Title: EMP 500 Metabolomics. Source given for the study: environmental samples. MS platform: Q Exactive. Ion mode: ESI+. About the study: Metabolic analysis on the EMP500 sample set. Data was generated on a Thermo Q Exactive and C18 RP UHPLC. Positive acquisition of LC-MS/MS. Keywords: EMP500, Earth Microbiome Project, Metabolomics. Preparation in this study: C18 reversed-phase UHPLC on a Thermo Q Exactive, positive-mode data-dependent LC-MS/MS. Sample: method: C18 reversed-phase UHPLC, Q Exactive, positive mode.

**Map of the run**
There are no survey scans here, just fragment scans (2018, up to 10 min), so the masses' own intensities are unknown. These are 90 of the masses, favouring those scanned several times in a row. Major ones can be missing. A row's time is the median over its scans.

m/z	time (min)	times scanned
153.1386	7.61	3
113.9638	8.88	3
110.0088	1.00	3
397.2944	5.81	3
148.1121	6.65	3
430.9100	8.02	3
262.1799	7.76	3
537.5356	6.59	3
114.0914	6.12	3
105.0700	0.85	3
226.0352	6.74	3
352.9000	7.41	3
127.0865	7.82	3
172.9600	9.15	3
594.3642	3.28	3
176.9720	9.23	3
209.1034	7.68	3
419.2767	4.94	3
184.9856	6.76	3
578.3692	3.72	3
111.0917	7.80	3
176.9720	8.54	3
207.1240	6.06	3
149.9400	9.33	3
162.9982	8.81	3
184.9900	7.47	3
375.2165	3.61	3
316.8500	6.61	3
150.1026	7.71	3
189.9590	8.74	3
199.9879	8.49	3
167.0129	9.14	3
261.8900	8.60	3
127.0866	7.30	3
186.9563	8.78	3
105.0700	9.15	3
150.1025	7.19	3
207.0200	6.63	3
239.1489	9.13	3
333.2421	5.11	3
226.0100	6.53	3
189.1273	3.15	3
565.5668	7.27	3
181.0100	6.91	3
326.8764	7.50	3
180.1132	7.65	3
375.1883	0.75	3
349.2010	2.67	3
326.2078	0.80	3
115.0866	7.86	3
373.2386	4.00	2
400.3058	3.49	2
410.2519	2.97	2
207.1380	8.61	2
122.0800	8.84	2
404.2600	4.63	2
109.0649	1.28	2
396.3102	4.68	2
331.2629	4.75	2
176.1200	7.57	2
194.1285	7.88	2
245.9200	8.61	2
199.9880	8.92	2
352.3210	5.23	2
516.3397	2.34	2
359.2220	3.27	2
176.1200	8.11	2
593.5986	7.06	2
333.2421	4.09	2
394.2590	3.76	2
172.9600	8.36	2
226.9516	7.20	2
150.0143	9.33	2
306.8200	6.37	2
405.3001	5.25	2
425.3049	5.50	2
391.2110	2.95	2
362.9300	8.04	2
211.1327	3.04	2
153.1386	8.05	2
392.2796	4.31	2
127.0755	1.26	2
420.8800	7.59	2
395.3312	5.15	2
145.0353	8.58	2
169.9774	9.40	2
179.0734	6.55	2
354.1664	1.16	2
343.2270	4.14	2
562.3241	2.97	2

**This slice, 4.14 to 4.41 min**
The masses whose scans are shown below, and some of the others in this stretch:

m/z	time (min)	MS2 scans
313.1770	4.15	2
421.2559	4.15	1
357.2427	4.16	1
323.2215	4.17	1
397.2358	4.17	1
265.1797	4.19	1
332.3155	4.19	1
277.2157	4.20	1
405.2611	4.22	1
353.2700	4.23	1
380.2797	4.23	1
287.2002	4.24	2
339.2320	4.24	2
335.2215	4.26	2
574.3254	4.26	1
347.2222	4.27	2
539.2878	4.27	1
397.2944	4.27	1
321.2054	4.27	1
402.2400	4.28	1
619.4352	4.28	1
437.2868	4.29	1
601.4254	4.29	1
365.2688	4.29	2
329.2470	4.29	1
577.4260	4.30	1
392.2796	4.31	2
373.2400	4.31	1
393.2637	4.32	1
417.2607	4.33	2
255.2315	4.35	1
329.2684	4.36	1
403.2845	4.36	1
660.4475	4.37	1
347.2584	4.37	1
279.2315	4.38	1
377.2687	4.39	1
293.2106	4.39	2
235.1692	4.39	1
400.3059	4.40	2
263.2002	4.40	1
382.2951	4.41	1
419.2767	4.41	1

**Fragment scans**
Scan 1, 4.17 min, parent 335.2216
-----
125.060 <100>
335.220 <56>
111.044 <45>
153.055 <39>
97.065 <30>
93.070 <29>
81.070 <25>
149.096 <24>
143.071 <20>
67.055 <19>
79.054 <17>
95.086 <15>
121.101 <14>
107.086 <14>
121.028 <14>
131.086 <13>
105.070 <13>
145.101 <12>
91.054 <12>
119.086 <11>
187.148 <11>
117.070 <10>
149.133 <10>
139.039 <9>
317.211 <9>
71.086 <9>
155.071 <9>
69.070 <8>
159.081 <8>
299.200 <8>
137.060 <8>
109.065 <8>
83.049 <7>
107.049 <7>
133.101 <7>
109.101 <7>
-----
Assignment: Composition C20H31O4+; not identified further.
Peak formulas, by exact mass: m/z 67.055 C5H7+ | m/z 69.070 C5H9+ | m/z 71.086 C5H11+ | m/z 79.054 C6H7+ | m/z 81.070 C6H9+ | m/z 83.049 C5H7O+ | m/z 91.054 C7H7+ | m/z 93.070 C7H9+ | m/z 95.086 C7H11+ | m/z 97.065 C6H9O+ | m/z 105.070 C8H9+ | m/z 107.049 C7H7O+ | m/z 107.086 C8H11+ | m/z 109.065 C7H9O+ | m/z 109.101 C8H13+ | m/z 111.044 C6H7O2+ | m/z 117.070 C9H9+ | m/z 119.086 C9H11+ | m/z 121.028 C7H5O2+ | m/z 125.060 C7H9O2+ | m/z 137.060 C8H9O2+ | m/z 139.039 C7H7O3+ | m/z 143.071 C7H11O3+ | m/z 149.096 C10H13O+ | m/z 149.133 C11H17+ | m/z 153.055 C8H9O3+ | m/z 155.071 C8H11O3+ | m/z 159.081 C11H11O+ | m/z 187.148 C14H19+ | m/z 299.200 C20H27O2+ | m/z 317.211 C20H29O3+ | m/z 335.220 C20H31O4+ precursor

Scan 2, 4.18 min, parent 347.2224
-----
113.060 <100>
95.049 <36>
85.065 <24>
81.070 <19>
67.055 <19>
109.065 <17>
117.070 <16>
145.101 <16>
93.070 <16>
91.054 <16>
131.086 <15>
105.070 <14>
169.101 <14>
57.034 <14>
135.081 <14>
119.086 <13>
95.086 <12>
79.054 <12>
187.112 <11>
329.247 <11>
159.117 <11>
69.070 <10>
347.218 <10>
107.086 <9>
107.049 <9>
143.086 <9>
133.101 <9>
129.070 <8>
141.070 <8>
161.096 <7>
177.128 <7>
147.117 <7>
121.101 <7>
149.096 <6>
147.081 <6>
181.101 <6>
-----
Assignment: C21H31O4+; most likely C21H30O4 as [M+H]+. No structure assigned.
Peak formulas, by exact mass: m/z 57.034 C3H5O+ | m/z 67.055 C5H7+ | m/z 69.070 C5H9+ | m/z 79.054 C6H7+ | m/z 81.070 C6H9+ | m/z 85.065 C5H9O+ | m/z 91.054 C7H7+ | m/z 93.070 C7H9+ | m/z 95.049 C6H7O+ | m/z 95.086 C7H11+ | m/z 105.070 C8H9+ | m/z 107.049 C7H7O+ | m/z 107.086 C8H11+ | m/z 109.065 C7H9O+ | m/z 113.060 C6H9O2+ | m/z 117.070 C9H9+ | m/z 119.086 C9H11+ | m/z 129.070 C10H9+ | m/z 135.081 C9H11O+ | m/z 141.070 C11H9+ | m/z 143.086 C11H11+ | m/z 147.081 C10H11O+ | m/z 147.117 C11H15+ | m/z 149.096 C10H13O+ | m/z 159.117 C12H15+ | m/z 161.096 C11H13O+ | m/z 169.101 C13H13+ | m/z 177.128 C12H17O+ | m/z 181.101 C14H13+ | m/z 187.112 C13H15O+ | m/z 347.218 C21H31O4+ precursor

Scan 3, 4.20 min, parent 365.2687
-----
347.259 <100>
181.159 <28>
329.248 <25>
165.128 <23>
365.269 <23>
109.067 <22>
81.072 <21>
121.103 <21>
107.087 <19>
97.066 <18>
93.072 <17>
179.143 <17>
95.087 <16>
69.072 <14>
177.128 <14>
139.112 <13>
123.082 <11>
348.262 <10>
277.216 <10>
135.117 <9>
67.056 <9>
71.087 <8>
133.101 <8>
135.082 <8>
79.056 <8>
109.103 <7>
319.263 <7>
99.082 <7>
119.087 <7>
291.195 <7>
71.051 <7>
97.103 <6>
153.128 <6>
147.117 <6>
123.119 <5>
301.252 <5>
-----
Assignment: Composition C22H37O4+; not identified further. A better scan would help confirm this.
Peak formulas, by exact mass: m/z 135.117 C10H15+ | m/z 139.112 C9H15O+ | m/z 147.117 C11H15+ | m/z 153.128 C10H17O+ | m/z 165.128 C11H17O+ | m/z 177.128 C12H17O+ | m/z 179.143 C12H19O+ | m/z 181.159 C12H21O+ | m/z 277.216 C18H29O2+ | m/z 291.195 C18H27O3+ | m/z 301.252 C21H33O+ | m/z 319.263 C21H35O2+ | m/z 329.248 C22H33O2+ | m/z 347.259 C22H35O3+ | m/z 365.269 C22H37O4+ precursor

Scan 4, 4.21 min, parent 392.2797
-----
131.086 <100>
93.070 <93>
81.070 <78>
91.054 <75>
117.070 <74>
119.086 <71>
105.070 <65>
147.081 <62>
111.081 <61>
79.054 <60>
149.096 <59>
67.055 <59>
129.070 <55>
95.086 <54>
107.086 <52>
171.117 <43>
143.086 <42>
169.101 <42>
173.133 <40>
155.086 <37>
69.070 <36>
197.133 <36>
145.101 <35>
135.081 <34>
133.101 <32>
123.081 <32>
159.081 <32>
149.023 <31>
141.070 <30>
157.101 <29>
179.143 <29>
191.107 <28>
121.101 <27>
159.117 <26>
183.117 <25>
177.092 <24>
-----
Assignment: C23H38NO4+; most likely C23H34O4 as [M+NH4]+. No structure assigned.
Peak formulas, by exact mass: m/z 67.055 C5H7+ | m/z 69.070 C5H9+ | m/z 79.054 C6H7+ | m/z 81.070 C6H9+ | m/z 91.054 C7H7+ | m/z 93.070 C7H9+ | m/z 95.086 C7H11+ | m/z 105.070 C8H9+ | m/z 107.086 C8H11+ | m/z 111.081 C7H11O+ | m/z 117.070 C9H9+ | m/z 119.086 C9H11+ | m/z 123.081 C8H11O+ | m/z 129.070 C10H9+ | m/z 135.081 C9H11O+ | m/z 141.070 C11H9+ | m/z 143.086 C11H11+ | m/z 147.081 C10H11O+ | m/z 149.023 C8H5O3+ | m/z 149.096 C10H13O+ | m/z 155.086 C12H11+ | m/z 157.101 C12H13+ | m/z 159.081 C11H11O+ | m/z 159.117 C12H15+ | m/z 169.101 C13H13+ | m/z 171.117 C13H15+ | m/z 173.133 C13H17+ | m/z 177.092 C11H13O2+ | m/z 179.143 C12H19O+ | m/z 183.117 C14H15+ | m/z 191.107 C12H15O2+ | m/z 197.133 C15H17+

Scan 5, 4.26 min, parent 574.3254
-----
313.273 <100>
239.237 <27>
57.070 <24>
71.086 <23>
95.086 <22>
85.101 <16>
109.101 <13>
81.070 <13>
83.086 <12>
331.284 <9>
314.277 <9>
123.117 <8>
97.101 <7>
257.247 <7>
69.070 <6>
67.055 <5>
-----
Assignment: Tentatively the lipid SQMG 16:0 (C25H48O11S, [M+NH4]+).
Peak formulas, by exact mass: m/z 57.070 C4H9+ | m/z 67.055 C5H7+ | m/z 69.070 C5H9+ | m/z 71.086 C5H11+ | m/z 81.070 C6H9+ | m/z 83.086 C6H11+ | m/z 85.101 C6H13+ | m/z 95.086 C7H11+ | m/z 97.101 C7H13+ | m/z 109.101 C8H13+ | m/z 123.117 C9H15+ | m/z 239.237 C16H31O+ | m/z 257.247 C16H33O2+ | m/z 313.273 C19H37O3+ | m/z 331.284 C19H39O4+

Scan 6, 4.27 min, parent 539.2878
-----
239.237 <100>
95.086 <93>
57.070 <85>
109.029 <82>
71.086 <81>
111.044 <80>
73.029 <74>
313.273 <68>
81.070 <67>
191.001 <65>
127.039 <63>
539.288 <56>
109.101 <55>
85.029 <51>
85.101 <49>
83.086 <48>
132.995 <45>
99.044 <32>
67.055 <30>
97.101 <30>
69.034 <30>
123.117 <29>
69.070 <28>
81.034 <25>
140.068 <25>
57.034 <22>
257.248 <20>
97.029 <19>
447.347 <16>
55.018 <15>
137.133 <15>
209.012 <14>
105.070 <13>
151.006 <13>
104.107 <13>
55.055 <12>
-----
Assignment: Elutes with scan 5, and the two masses fit one molecule, C25H48O11S, as [M+NH4]+ there and [M+H-H2O]+ here. So this ion is probably C25H47O10S+.
Peak formulas, by exact mass: m/z 55.018 C3H3O+ | m/z 55.055 C4H7+ | m/z 57.034 C3H5O+ | m/z 57.070 C4H9+ | m/z 67.055 C5H7+ | m/z 69.034 C4H5O+ | m/z 69.070 C5H9+ | m/z 71.086 C5H11+ | m/z 73.029 C3H5O2+ | m/z 81.034 C5H5O+ | m/z 81.070 C6H9+ | m/z 83.086 C6H11+ | m/z 85.029 C4H5O2+ | m/z 85.101 C6H13+ | m/z 95.086 C7H11+ | m/z 97.029 C5H5O2+ | m/z 97.101 C7H13+ | m/z 99.044 C5H7O2+ | m/z 105.070 C8H9+ | m/z 109.029 C6H5O2+ | m/z 109.101 C8H13+ | m/z 111.044 C6H7O2+ | m/z 123.117 C9H15+ | m/z 127.039 C6H7O3+ | m/z 132.995 C4H5O3S+ | m/z 137.133 C10H17+ | m/z 151.006 C4H7O4S+ | m/z 191.001 C6H7O5S+ | m/z 209.012 C6H9O6S+ | m/z 239.237 C16H31O+ | m/z 257.248 C16H33O2+ | m/z 313.273 C19H37O3+ | m/z 539.288 C25H47O10S+ precursor

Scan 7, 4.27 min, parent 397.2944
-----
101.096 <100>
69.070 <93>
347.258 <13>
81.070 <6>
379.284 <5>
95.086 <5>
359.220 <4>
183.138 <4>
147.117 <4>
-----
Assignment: C23H41O5+; most likely C23H40O5 as [M+H]+. No structure assigned.
Peak formulas, by exact mass: m/z 69.070 C5H9+ | m/z 81.070 C6H9+ | m/z 95.086 C7H11+ | m/z 101.096 C6H13O+ | m/z 147.117 C11H15+ | m/z 183.138 C11H19O2+ | m/z 347.258 C22H35O3+ | m/z 379.284 C23H39O4+

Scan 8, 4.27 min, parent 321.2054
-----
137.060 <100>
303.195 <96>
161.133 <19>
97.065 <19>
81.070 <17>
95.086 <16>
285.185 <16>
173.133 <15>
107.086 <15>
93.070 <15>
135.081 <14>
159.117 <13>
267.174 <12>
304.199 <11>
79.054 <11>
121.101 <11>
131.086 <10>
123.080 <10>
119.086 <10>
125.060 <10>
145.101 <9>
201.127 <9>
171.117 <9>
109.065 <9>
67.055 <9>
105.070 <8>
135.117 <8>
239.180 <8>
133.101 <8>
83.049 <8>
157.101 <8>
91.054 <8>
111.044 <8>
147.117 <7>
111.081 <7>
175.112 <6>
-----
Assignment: C19H29O4+; most likely C19H28O4 as [M+H]+. No structure assigned.
Peak formulas, by exact mass: m/z 67.055 C5H7+ | m/z 79.054 C6H7+ | m/z 81.070 C6H9+ | m/z 83.049 C5H7O+ | m/z 91.054 C7H7+ | m/z 93.070 C7H9+ | m/z 95.086 C7H11+ | m/z 97.065 C6H9O+ | m/z 105.070 C8H9+ | m/z 107.086 C8H11+ | m/z 109.065 C7H9O+ | m/z 111.044 C6H7O2+ | m/z 111.081 C7H11O+ | m/z 119.086 C9H11+ | m/z 123.080 C8H11O+ | m/z 125.060 C7H9O2+ | m/z 135.081 C9H11O+ | m/z 135.117 C10H15+ | m/z 137.060 C8H9O2+ | m/z 147.117 C11H15+ | m/z 157.101 C12H13+ | m/z 159.117 C12H15+ | m/z 161.133 C12H17+ | m/z 171.117 C13H15+ | m/z 173.133 C13H17+ | m/z 175.112 C12H15O+ | m/z 201.127 C14H17O+ | m/z 239.180 C18H23+ | m/z 267.174 C19H23O+ | m/z 285.185 C19H25O2+ | m/z 303.195 C19H27O3+

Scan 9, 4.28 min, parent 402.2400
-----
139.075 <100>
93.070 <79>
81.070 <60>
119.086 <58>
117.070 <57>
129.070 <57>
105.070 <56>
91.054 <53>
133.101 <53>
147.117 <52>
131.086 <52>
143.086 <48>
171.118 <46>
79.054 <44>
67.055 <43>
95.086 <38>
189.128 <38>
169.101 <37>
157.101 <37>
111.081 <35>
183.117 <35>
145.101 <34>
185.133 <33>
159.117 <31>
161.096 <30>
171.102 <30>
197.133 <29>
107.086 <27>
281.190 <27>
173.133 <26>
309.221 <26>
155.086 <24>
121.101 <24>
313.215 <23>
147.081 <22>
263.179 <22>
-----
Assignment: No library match. Formula candidates: C20H37NO5P+, score 0.13. By mass alone: 173.133 C13H17+, 171.118 C13H15+, 171.102 C9H15O3+, 169.101 C13H13+, 159.117 C12H15+, 157.101 C12H13+, 155.086 C12H11+, 147.117 C11H15+, 143.086 C11H11+, 129.070 C10H9+, 119.086 C9H11+, 117.070 C9H9+, 107.086 C8H11+, 105.070 C8H9+, 95.086 C7H11+, 93.070 C7H9+, 91.054 C7H7+, 81.070 C6H9+, 79.054 C6H7+, 67.055 C5H7+. Commonly read as 91.054 (benzyl or tropylium), though other structures fit.

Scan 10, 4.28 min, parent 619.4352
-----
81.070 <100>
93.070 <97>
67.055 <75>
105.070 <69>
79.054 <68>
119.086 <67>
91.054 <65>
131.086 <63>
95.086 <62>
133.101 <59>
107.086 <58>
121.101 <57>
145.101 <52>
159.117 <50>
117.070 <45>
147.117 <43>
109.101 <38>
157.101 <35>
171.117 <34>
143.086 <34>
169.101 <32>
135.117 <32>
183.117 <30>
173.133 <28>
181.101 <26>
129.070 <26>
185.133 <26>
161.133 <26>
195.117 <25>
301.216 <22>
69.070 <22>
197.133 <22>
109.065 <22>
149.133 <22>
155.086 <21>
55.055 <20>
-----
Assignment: Tentative composition C40H59O5+.
Peak formulas, by exact mass: m/z 55.055 C4H7+ | m/z 67.055 C5H7+ | m/z 69.070 C5H9+ | m/z 79.054 C6H7+ | m/z 81.070 C6H9+ | m/z 91.054 C7H7+ | m/z 93.070 C7H9+ | m/z 95.086 C7H11+ | m/z 105.070 C8H9+ | m/z 107.086 C8H11+ | m/z 109.065 C7H9O+ | m/z 109.101 C8H13+ | m/z 117.070 C9H9+ | m/z 119.086 C9H11+ | m/z 129.070 C10H9+ | m/z 135.117 C10H15+ | m/z 143.086 C11H11+ | m/z 147.117 C11H15+ | m/z 149.133 C11H17+ | m/z 155.086 C12H11+ | m/z 157.101 C12H13+ | m/z 159.117 C12H15+ | m/z 161.133 C12H17+ | m/z 169.101 C13H13+ | m/z 171.117 C13H15+ | m/z 173.133 C13H17+ | m/z 181.101 C14H13+ | m/z 183.117 C14H15+ | m/z 185.133 C14H17+ | m/z 195.117 C15H15+ | m/z 197.133 C15H17+ | m/z 301.216 C20H29O2+

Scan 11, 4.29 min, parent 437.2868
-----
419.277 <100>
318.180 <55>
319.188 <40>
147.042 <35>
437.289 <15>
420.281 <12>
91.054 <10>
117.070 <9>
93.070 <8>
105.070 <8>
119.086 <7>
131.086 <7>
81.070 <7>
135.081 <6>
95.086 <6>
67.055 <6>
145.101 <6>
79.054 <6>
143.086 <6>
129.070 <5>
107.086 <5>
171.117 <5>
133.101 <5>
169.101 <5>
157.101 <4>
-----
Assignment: Tentative composition C23H42NaO6+.
Peak formulas, by exact mass: m/z 67.055 C5H7+ | m/z 79.054 C6H7+ | m/z 81.070 C6H9+ | m/z 91.054 C7H7+ | m/z 93.070 C7H9+ | m/z 95.086 C7H11+ | m/z 105.070 C8H9+ | m/z 107.086 C8H11+ | m/z 117.070 C9H9+ | m/z 119.086 C9H11+ | m/z 129.070 C10H9+ | m/z 135.081 C9H11O+ | m/z 143.086 C11H11+ | m/z 147.042 C7H8NaO2+ | m/z 157.101 C12H13+ | m/z 169.101 C13H13+ | m/z 171.117 C13H15+ | m/z 319.188 C17H28NaO4+ | m/z 419.277 C23H40NaO5+ | m/z 437.289 C23H42NaO6+ precursor

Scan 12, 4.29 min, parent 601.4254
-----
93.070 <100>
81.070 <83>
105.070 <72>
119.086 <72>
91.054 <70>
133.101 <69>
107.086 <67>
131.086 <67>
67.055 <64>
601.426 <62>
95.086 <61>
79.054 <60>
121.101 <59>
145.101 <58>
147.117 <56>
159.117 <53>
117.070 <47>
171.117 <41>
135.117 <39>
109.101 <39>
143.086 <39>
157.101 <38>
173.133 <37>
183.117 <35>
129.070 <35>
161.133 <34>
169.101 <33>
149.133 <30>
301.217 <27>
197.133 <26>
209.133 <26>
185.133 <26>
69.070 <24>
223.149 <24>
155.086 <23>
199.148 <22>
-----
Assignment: Composition C40H57O4+; not identified further.
Peak formulas, by exact mass: m/z 67.055 C5H7+ | m/z 69.070 C5H9+ | m/z 79.054 C6H7+ | m/z 81.070 C6H9+ | m/z 91.054 C7H7+ | m/z 93.070 C7H9+ | m/z 95.086 C7H11+ | m/z 105.070 C8H9+ | m/z 107.086 C8H11+ | m/z 109.101 C8H13+ | m/z 117.070 C9H9+ | m/z 119.086 C9H11+ | m/z 129.070 C10H9+ | m/z 135.117 C10H15+ | m/z 143.086 C11H11+ | m/z 147.117 C11H15+ | m/z 149.133 C11H17+ | m/z 155.086 C12H11+ | m/z 157.101 C12H13+ | m/z 159.117 C12H15+ | m/z 161.133 C12H17+ | m/z 169.101 C13H13+ | m/z 171.117 C13H15+ | m/z 173.133 C13H17+ | m/z 183.117 C14H15+ | m/z 185.133 C14H17+ | m/z 197.133 C15H17+ | m/z 199.148 C15H19+ | m/z 209.133 C16H17+ | m/z 223.149 C17H19+ | m/z 301.217 C20H29O2+ | m/z 601.426 C40H57O4+ precursor

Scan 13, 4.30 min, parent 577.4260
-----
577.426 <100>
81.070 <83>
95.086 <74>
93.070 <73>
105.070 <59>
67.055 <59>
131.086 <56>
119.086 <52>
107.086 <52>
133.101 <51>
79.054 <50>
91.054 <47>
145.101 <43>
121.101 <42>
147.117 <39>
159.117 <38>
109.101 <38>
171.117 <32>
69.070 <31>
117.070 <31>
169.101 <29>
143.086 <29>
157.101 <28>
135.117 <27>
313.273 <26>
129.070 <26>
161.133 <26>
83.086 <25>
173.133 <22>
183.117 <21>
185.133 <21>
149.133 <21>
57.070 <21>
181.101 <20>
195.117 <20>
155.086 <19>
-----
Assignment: Tentative composition C38H57O4+.
Peak formulas, by exact mass: m/z 57.070 C4H9+ | m/z 67.055 C5H7+ | m/z 69.070 C5H9+ | m/z 79.054 C6H7+ | m/z 81.070 C6H9+ | m/z 83.086 C6H11+ | m/z 91.054 C7H7+ | m/z 93.070 C7H9+ | m/z 95.086 C7H11+ | m/z 105.070 C8H9+ | m/z 107.086 C8H11+ | m/z 109.101 C8H13+ | m/z 117.070 C9H9+ | m/z 119.086 C9H11+ | m/z 129.070 C10H9+ | m/z 135.117 C10H15+ | m/z 143.086 C11H11+ | m/z 147.117 C11H15+ | m/z 149.133 C11H17+ | m/z 155.086 C12H11+ | m/z 157.101 C12H13+ | m/z 159.117 C12H15+ | m/z 161.133 C12H17+ | m/z 169.101 C13H13+ | m/z 171.117 C13H15+ | m/z 173.133 C13H17+ | m/z 181.101 C14H13+ | m/z 183.117 C14H15+ | m/z 185.133 C14H17+ | m/z 195.117 C15H15+ | m/z 313.273 C19H37O3+ | m/z 577.426 C38H57O4+ precursor

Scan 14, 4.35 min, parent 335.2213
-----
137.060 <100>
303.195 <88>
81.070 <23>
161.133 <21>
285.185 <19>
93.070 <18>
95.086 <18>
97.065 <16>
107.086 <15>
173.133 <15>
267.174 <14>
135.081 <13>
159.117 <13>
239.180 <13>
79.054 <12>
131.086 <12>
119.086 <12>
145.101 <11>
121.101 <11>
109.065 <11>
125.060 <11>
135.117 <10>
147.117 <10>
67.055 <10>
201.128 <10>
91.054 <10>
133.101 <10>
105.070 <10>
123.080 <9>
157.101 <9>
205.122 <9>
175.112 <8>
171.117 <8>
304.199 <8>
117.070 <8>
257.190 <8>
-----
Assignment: C20H31O4+; most likely C20H30O4 as [M+H]+. No structure assigned.
Peak formulas, by exact mass: m/z 67.055 C5H7+ | m/z 79.054 C6H7+ | m/z 81.070 C6H9+ | m/z 91.054 C7H7+ | m/z 93.070 C7H9+ | m/z 95.086 C7H11+ | m/z 97.065 C6H9O+ | m/z 105.070 C8H9+ | m/z 107.086 C8H11+ | m/z 109.065 C7H9O+ | m/z 117.070 C9H9+ | m/z 119.086 C9H11+ | m/z 123.080 C8H11O+ | m/z 125.060 C7H9O2+ | m/z 135.081 C9H11O+ | m/z 135.117 C10H15+ | m/z 137.060 C8H9O2+ | m/z 147.117 C11H15+ | m/z 157.101 C12H13+ | m/z 159.117 C12H15+ | m/z 161.133 C12H17+ | m/z 171.117 C13H15+ | m/z 173.133 C13H17+ | m/z 175.112 C12H15O+ | m/z 201.128 C14H17O+ | m/z 205.122 C13H17O2+ | m/z 239.180 C18H23+ | m/z 257.190 C18H25O+ | m/z 267.174 C19H23O+ | m/z 285.185 C19H25O2+ | m/z 303.195 C19H27O3+

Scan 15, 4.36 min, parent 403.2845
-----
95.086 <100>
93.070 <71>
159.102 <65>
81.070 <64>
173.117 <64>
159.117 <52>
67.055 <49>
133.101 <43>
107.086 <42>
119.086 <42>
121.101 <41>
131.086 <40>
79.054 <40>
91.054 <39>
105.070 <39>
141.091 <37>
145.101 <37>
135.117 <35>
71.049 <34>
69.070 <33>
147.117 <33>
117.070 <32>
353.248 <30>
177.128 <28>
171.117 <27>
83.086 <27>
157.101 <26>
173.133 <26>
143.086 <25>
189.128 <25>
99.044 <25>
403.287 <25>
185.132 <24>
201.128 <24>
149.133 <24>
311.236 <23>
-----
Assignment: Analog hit: Bufalin | CC12CCC(O)CC1CCC1C2CCC2(C)C(c3ccc(=O)oc3)CCC12O | [M+H]+ | delta +16.0313 | +CH4. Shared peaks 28, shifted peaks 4. Ion C25H39O4+, neutral C25H38O4. The link is tentative.
Peak formulas, by exact mass: m/z 67.055 C5H7+ | m/z 69.070 C5H9+ | m/z 79.054 C6H7+ | m/z 81.070 C6H9+ | m/z 83.086 C6H11+ | m/z 91.054 C7H7+ | m/z 93.070 C7H9+ | m/z 95.086 C7H11+ | m/z 105.070 C8H9+ | m/z 107.086 C8H11+ | m/z 117.070 C9H9+ | m/z 119.086 C9H11+ | m/z 135.117 C10H15+ | m/z 143.086 C11H11+ | m/z 147.117 C11H15+ | m/z 149.133 C11H17+ | m/z 157.101 C12H13+ | m/z 159.117 C12H15+ | m/z 171.117 C13H15+ | m/z 173.133 C13H17+ | m/z 177.128 C12H17O+ | m/z 185.132 C14H17+ | m/z 403.287 C25H39O4+ precursor

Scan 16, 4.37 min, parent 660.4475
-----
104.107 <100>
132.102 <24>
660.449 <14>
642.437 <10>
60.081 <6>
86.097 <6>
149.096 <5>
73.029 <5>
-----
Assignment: Tentative composition C38H62NO8+.
Peak formulas, by exact mass: m/z 60.081 C3H10N+ | m/z 73.029 C3H5O2+ | m/z 86.097 C5H12N+ | m/z 104.107 C5H14NO+ | m/z 132.102 C6H14NO2+ | m/z 149.096 C10H13O+ | m/z 642.437 C38H60NO7+ | m/z 660.449 C38H62NO8+ precursor

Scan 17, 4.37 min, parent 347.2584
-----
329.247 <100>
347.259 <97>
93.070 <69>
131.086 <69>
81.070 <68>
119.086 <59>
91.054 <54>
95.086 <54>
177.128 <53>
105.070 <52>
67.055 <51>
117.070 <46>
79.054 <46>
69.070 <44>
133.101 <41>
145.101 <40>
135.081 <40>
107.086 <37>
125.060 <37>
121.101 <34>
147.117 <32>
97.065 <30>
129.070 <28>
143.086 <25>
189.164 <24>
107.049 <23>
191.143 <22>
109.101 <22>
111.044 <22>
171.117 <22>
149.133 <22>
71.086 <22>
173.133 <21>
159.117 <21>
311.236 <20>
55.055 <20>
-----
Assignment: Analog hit: FA 18:2;O3 | [M+H-2H2O]+ | delta +54.0470 | +C4H6. 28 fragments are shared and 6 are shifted. Ion formula C22H35O3+. The link is tentative.
Peak formulas, by exact mass: m/z 55.055 C4H7+ | m/z 67.055 C5H7+ | m/z 69.070 C5H9+ | m/z 79.054 C6H7+ | m/z 81.070 C6H9+ | m/z 91.054 C7H7+ | m/z 93.070 C7H9+ | m/z 95.086 C7H11+ | m/z 97.065 C6H9O+ | m/z 105.070 C8H9+ | m/z 107.049 C7H7O+ | m/z 107.086 C8H11+ | m/z 109.101 C8H13+ | m/z 117.070 C9H9+ | m/z 119.086 C9H11+ | m/z 135.081 C9H11O+ | m/z 147.117 C11H15+ | m/z 149.133 C11H17+ | m/z 159.117 C12H15+ | m/z 171.117 C13H15+ | m/z 173.133 C13H17+ | m/z 177.128 C12H17O+ | m/z 189.164 C14H21+ | m/z 191.143 C13H19O+ | m/z 311.236 C22H31O+ | m/z 329.247 C22H33O2+ | m/z 347.259 C22H35O3+ precursor

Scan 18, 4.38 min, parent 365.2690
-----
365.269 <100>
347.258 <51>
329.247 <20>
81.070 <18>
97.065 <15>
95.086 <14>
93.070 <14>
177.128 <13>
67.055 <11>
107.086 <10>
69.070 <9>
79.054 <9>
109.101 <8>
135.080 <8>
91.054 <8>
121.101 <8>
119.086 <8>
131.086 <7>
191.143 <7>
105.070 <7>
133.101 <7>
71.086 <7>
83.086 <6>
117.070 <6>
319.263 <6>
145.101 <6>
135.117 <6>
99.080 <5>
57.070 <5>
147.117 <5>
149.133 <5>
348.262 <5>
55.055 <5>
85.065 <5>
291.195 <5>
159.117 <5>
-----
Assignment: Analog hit: FA 18:2;O3 | [M+H-H2O]+ | delta +54.0470 | +C4H6. 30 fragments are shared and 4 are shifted. That gives C22H37O4+. The link is tentative.
Peak formulas, by exact mass: m/z 55.055 C4H7+ | m/z 67.055 C5H7+ | m/z 69.070 C5H9+ | m/z 79.054 C6H7+ | m/z 81.070 C6H9+ | m/z 83.086 C6H11+ | m/z 91.054 C7H7+ | m/z 93.070 C7H9+ | m/z 95.086 C7H11+ | m/z 97.065 C6H9O+ | m/z 105.070 C8H9+ | m/z 107.086 C8H11+ | m/z 109.101 C8H13+ | m/z 117.070 C9H9+ | m/z 119.086 C9H11+ | m/z 135.080 C9H11O+ | m/z 135.117 C10H15+ | m/z 147.117 C11H15+ | m/z 149.133 C11H17+ | m/z 159.117 C12H15+ | m/z 177.128 C12H17O+ | m/z 191.143 C13H19O+ | m/z 329.247 C22H33O2+ | m/z 347.258 C22H35O3+ | m/z 365.269 C22H37O4+ precursor

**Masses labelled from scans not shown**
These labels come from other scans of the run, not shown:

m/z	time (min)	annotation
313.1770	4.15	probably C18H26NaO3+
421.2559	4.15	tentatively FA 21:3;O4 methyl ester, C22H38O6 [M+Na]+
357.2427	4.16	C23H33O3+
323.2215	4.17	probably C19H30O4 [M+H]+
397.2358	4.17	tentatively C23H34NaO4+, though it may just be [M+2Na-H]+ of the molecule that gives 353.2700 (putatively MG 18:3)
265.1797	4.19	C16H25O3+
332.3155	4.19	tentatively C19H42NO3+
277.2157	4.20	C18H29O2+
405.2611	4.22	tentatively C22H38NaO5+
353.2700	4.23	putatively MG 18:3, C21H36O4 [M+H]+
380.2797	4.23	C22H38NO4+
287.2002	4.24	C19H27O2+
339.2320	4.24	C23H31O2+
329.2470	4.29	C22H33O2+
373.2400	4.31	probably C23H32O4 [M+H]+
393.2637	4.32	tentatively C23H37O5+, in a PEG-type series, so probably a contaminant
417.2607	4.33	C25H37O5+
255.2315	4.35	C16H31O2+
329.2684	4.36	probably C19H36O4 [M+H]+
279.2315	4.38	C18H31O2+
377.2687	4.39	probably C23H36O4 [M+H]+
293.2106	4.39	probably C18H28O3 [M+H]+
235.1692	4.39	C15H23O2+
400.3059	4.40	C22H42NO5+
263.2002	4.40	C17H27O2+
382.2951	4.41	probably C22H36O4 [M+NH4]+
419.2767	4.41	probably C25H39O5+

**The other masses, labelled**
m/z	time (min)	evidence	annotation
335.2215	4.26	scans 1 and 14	probably C20H30O4 [M+H]+
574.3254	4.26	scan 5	tentatively SQMG 16:0, C25H48O11S [M+NH4]+
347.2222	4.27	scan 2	probably C21H30O4 [M+H]+
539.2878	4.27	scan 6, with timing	probably [M+H-H2O]+ of the molecule that gives 574.3254 (tentatively SQMG 16:0)
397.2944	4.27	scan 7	probably C23H40O5 [M+H]+
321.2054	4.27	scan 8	probably C19H28O4 [M+H]+
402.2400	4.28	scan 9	not assigned
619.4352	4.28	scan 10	tentatively C40H59O5+
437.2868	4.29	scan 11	tentatively C23H42NaO6+, in a PEG-type series, so probably a contaminant
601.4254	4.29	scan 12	C40H57O4+
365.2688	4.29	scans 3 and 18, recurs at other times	probably C22H37O4+ (perhaps background, or a peak's tail)
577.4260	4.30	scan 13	tentatively C38H57O4+
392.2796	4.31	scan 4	probably C23H34O4 [M+NH4]+
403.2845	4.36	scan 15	probably C25H38O4 [M+H]+
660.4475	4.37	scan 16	tentatively C38H62NO8+
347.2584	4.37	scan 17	C22H35O3+

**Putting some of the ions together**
- At 4.26 min, 2 masses probably come from one molecule, tentatively SQMG 16:0 (C25H48O11S): 574.3254 [M+NH4]+ and 539.2878 [M+H-H2O]+.